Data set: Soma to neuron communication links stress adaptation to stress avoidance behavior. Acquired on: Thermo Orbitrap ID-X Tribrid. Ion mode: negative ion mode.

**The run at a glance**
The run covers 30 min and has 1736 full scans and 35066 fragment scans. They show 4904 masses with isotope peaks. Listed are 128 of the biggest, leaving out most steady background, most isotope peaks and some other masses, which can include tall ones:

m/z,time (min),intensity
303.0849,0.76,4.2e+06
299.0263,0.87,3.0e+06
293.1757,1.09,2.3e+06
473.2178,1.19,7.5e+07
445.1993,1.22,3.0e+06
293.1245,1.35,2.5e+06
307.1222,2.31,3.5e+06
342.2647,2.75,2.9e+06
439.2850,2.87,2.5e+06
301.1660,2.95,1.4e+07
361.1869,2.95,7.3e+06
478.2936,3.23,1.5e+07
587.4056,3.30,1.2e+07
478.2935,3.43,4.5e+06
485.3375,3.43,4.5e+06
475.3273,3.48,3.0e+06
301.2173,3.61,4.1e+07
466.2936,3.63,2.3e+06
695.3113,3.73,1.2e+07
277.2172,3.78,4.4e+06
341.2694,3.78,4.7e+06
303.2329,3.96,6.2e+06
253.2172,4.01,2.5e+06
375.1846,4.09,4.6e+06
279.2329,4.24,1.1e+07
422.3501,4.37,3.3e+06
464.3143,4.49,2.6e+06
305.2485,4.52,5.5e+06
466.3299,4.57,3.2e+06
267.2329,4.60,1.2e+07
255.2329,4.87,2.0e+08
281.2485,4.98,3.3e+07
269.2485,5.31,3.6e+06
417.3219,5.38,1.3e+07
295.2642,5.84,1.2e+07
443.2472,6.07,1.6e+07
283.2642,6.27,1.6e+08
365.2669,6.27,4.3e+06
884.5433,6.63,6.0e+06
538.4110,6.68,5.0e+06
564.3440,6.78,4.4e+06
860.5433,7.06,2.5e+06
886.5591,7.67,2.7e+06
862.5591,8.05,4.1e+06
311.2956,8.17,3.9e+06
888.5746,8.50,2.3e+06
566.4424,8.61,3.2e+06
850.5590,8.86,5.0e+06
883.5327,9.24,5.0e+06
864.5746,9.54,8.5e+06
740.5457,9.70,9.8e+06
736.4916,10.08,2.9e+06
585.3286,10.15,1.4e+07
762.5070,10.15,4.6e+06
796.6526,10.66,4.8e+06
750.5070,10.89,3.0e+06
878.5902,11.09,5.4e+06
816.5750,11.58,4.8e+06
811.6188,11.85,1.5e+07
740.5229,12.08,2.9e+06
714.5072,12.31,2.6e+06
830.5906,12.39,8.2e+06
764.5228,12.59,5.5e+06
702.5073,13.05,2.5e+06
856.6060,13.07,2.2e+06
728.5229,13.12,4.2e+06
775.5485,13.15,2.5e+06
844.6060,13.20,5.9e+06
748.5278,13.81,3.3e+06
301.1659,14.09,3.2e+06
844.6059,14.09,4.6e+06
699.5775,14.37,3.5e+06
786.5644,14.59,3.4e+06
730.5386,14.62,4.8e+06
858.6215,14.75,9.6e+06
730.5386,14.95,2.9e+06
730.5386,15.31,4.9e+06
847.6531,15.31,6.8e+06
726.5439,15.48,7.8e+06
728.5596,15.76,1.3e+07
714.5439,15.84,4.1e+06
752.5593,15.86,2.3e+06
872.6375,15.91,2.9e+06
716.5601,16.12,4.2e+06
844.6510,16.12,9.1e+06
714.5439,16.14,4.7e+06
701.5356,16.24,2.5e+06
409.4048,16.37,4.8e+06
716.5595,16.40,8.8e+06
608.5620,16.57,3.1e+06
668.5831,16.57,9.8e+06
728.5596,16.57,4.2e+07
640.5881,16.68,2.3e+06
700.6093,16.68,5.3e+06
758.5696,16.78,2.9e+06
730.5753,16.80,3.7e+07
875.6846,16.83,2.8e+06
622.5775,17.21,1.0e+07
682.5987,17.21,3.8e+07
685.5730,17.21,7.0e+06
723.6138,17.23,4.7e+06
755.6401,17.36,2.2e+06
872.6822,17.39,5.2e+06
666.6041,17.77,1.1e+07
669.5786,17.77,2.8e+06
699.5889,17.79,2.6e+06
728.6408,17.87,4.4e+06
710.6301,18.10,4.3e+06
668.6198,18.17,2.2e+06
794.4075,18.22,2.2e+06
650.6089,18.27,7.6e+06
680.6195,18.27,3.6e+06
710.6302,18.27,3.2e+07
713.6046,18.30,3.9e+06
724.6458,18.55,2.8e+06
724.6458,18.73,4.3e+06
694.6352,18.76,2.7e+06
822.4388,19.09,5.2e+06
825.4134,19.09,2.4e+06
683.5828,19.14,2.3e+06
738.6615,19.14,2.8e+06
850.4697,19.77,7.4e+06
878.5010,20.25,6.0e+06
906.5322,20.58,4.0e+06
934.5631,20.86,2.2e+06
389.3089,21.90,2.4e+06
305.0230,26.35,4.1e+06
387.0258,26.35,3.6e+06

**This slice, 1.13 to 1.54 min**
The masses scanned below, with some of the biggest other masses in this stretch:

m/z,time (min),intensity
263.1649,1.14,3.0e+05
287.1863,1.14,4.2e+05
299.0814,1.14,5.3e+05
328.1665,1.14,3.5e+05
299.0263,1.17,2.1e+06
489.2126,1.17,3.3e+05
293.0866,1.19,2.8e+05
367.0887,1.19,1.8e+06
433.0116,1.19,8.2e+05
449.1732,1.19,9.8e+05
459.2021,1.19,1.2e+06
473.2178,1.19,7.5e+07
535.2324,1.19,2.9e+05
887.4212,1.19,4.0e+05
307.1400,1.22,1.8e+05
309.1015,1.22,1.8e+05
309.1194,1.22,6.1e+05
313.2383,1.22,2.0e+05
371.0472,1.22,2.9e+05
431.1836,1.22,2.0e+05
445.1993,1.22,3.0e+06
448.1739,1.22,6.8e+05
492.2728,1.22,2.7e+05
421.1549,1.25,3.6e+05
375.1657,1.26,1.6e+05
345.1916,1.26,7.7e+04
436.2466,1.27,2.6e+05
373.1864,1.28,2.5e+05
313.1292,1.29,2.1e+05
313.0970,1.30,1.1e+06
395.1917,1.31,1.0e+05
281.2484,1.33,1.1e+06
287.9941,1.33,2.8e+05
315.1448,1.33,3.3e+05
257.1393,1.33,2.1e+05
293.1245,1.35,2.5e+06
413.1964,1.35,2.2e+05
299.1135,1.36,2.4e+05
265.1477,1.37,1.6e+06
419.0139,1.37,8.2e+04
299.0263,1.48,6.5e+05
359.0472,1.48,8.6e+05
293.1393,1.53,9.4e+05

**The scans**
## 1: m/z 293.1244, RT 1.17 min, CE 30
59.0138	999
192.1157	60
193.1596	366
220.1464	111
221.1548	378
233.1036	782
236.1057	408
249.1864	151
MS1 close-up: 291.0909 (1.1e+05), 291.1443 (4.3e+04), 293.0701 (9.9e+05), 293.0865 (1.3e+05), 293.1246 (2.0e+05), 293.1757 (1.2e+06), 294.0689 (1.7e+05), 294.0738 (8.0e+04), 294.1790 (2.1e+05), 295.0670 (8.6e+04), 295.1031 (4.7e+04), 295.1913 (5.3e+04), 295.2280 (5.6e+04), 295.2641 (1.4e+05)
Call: Tentative composition C12H21O8-. Another ion of the same compound would help confirm this. The spectrum may be mixed.

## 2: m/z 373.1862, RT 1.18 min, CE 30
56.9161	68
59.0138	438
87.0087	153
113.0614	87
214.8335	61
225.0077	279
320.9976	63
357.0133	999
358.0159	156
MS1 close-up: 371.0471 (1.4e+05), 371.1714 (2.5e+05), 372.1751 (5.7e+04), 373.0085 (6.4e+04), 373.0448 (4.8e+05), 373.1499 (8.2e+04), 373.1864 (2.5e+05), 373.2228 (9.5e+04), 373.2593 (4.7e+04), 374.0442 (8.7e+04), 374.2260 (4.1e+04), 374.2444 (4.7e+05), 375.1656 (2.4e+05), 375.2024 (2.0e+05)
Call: Ion formula C18H29O8-; adduct and structure open. This scan alone may not settle the call. Much of the strong signal is not assigned to this ion. The spectrum may be mixed.

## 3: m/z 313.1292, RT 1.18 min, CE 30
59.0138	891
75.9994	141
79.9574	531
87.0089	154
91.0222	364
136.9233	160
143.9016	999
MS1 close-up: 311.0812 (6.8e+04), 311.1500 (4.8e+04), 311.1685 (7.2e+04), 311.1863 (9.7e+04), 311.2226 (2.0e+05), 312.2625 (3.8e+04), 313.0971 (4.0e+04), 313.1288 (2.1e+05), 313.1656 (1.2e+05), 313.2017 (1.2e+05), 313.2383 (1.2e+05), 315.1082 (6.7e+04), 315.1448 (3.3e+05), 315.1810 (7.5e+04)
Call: Tentative composition C15H21O7-. This scan alone may not settle the call. The spectrum may be mixed.

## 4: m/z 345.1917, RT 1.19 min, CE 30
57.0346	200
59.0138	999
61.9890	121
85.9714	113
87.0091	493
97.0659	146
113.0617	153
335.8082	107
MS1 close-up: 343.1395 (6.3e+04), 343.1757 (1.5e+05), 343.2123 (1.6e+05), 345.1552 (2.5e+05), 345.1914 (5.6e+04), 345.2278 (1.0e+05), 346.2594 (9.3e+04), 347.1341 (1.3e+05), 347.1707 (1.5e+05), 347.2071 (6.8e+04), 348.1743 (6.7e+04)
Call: Ion formula C17H29O7-; adduct and structure open.

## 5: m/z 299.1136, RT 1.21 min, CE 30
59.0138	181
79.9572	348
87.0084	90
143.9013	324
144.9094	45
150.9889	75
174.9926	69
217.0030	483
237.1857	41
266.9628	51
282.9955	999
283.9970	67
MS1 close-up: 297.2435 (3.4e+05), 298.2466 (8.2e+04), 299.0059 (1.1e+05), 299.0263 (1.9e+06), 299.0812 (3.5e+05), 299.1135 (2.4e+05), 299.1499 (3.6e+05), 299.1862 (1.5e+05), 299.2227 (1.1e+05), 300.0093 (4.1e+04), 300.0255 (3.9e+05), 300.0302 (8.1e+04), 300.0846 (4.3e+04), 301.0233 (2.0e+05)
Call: Tentative composition C14H19O7-. This spectrum alone may not be enough to confirm it. The spectrum may be mixed.

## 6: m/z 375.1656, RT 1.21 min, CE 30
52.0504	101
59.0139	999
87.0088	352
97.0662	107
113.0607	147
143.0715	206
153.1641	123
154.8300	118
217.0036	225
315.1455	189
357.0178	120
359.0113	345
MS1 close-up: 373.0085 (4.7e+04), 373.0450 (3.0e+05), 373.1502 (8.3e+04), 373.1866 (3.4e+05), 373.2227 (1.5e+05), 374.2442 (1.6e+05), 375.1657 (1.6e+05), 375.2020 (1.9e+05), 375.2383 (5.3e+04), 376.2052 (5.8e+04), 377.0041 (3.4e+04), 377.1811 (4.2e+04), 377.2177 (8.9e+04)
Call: Tentative composition C17H27O9-. The spectrum may be mixed.

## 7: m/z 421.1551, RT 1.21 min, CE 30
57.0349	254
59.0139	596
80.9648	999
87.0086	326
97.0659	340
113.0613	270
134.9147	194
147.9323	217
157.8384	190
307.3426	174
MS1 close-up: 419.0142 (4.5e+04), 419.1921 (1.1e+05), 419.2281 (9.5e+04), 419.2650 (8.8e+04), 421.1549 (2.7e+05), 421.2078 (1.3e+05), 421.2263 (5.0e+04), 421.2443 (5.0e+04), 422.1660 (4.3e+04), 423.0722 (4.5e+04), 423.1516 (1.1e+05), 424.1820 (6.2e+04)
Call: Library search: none. Tentative formulas, best first: C19H25N4O5S-, score 0.18.

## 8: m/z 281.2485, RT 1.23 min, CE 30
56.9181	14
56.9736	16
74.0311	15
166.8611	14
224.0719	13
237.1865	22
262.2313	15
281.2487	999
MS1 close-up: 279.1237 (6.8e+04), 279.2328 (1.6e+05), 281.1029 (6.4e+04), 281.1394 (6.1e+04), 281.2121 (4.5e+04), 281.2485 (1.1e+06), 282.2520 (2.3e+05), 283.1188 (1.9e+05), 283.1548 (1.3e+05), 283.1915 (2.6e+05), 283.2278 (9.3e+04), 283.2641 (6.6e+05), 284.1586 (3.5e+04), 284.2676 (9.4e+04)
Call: Tentatively the lipid FA 18:1 (C18H34O2, [M-H]-).

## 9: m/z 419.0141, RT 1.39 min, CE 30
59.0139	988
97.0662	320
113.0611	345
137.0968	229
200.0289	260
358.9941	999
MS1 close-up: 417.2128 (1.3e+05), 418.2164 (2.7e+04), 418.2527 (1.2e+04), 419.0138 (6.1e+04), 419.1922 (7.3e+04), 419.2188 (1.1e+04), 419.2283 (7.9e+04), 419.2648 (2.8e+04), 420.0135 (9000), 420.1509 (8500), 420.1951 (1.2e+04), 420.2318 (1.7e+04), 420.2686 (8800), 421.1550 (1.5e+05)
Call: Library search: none. No formula scored well. Precursor loses C2H4O2 to 358.9941. The spectrum may be mixed.

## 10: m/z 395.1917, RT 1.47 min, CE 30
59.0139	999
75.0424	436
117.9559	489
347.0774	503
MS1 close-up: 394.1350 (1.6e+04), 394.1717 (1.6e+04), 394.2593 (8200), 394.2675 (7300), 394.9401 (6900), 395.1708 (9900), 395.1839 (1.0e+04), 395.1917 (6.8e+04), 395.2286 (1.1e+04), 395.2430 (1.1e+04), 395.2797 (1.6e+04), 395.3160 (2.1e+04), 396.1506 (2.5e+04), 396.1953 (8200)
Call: Tentative composition C17H31O10-. Another ion of the same compound would help confirm this. The spectrum may be mixed.

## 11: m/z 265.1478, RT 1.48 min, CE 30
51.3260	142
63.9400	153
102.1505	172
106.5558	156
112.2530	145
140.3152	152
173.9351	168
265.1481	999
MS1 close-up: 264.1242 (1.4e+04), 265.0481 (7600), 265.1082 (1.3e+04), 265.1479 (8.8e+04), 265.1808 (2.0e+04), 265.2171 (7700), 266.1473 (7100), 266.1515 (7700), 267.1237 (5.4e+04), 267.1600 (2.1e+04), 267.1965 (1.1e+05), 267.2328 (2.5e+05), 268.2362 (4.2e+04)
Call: Ion formula C12H25O4S-; adduct and structure open. This scan alone may not settle the call. Much of the strong signal is not assigned to this ion.

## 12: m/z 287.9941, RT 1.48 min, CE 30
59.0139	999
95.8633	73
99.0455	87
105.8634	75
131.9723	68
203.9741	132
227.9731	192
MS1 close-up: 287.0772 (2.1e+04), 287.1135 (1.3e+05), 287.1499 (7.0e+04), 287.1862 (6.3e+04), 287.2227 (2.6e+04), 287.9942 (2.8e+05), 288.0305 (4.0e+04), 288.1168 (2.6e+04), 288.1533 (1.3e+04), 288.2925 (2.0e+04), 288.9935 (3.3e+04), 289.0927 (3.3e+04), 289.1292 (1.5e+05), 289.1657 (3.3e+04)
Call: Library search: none. Tentative formulas, best first: C8H8N3O5P2-, score 0.53; C6H11NO8PS-, score 0.31. Top candidate: [M-H]- of C8H9N3O5P2. Precursor loses C2H4O2 to 227.9731.

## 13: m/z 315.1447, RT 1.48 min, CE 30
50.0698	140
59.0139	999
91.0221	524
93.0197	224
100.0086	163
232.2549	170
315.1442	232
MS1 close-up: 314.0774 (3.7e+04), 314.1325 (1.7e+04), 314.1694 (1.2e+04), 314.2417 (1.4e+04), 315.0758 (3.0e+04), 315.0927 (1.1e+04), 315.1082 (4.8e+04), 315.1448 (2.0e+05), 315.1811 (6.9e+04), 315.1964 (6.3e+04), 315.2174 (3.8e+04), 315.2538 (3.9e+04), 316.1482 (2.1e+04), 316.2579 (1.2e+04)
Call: Tentative composition C15H23O7-. This scan alone may not settle the call. The spectrum may be mixed.

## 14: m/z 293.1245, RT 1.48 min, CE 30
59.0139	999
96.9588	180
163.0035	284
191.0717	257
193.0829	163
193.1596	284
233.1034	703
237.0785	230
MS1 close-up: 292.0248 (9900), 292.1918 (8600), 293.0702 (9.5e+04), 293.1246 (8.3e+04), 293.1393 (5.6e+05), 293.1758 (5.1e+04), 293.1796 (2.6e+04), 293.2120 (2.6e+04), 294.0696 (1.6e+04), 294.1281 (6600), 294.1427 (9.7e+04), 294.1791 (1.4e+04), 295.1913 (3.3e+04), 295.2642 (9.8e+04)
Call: Tentative composition C12H21O8-. Another ion of the same compound would help confirm this. The spectrum may be mixed.

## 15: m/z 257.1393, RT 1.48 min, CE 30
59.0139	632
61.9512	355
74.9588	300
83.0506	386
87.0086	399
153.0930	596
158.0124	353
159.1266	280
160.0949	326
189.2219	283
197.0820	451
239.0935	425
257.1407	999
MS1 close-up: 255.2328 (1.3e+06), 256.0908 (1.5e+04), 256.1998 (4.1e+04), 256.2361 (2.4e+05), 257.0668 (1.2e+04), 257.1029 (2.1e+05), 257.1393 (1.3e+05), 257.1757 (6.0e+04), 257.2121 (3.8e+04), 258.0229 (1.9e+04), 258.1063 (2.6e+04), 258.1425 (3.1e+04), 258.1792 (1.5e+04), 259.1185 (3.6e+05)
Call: Ion formula C13H21O5-; adduct and structure open. This scan alone may not settle the call. The spectrum may be mixed.
Chance of each structure for C13H22O5 [M-H]-:
  2-(2-methylpropyl)-4-oxononanedioic acid, CC(C)CC(CC(=O)CCCCC(=O)O)C(=O)O (0.08)
  CC1C(O)CC(C2COC(C)(C)O2)OC1CC=O (0.05)
  not listed (0.87)

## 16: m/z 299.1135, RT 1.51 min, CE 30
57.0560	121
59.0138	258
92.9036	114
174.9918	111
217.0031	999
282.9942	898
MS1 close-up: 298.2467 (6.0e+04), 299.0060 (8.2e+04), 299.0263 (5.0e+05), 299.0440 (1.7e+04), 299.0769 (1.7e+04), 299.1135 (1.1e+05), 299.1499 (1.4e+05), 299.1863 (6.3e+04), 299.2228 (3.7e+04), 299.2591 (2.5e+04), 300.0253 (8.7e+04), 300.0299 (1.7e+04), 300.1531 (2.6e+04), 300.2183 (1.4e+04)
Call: Tentative composition C14H19O7-. Another ion of the same compound would help confirm this. The spectrum may be mixed.

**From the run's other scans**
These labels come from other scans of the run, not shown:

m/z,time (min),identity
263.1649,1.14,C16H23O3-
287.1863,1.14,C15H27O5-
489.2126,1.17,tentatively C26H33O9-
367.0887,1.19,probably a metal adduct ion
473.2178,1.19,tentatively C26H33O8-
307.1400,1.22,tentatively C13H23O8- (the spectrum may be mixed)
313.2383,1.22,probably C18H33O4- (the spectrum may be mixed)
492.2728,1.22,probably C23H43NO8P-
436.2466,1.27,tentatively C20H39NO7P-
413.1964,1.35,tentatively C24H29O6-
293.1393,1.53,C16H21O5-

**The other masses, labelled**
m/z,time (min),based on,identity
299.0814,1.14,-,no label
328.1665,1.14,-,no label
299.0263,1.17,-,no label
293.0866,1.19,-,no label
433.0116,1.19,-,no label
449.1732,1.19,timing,probably [M+Cl]- of the molecule that gives 473.2178 (tentatively C24H30O6)
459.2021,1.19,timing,probably [M+HCOO]- of the molecule that gives 473.2178 (tentatively C24H30O6)
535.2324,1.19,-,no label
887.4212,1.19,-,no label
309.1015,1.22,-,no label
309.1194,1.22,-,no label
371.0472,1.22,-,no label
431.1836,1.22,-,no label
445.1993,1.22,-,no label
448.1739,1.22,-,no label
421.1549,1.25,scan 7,no label
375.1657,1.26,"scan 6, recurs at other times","tentatively C17H27O9- (the spectrum may be mixed) (perhaps background, or a peak's tail)"
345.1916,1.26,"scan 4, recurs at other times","C17H29O7- (perhaps background, or a peak's tail)"
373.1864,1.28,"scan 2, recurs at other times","probably C18H29O8- (the spectrum may be mixed) (perhaps background, or a peak's tail)"
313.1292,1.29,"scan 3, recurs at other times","tentatively C15H21O7- (the spectrum may be mixed) (perhaps background, or a peak's tail)"
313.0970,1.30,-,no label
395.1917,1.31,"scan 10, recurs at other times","tentatively C17H31O10- (the spectrum may be mixed) (perhaps background, or a peak's tail)"
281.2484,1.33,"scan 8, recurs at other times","tentatively FA 18:1, C18H34O2 [M-H]- (perhaps background, or a peak's tail)"
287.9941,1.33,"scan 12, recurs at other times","no label (perhaps background, or a peak's tail)"
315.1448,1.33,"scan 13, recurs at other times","tentatively C15H23O7- (the spectrum may be mixed) (perhaps background, or a peak's tail)"
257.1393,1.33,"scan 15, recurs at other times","probably C13H21O5- (the spectrum may be mixed) (perhaps background, or a peak's tail)"
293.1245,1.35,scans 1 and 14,tentatively C12H21O8- (the spectrum may be mixed)
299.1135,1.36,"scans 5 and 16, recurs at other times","tentatively C14H19O7- (the spectrum may be mixed) (perhaps background, or a peak's tail)"
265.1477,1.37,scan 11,probably C12H25O4S- (the spectrum may be mixed)
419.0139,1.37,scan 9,no label
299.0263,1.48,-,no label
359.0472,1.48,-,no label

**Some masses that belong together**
- At 1.19 min, 3 masses probably come from one molecule, C24H30O6: 473.2178 [M+CH3COO]-, 459.2021 [M+HCOO]- and 449.1732 [M+Cl]-.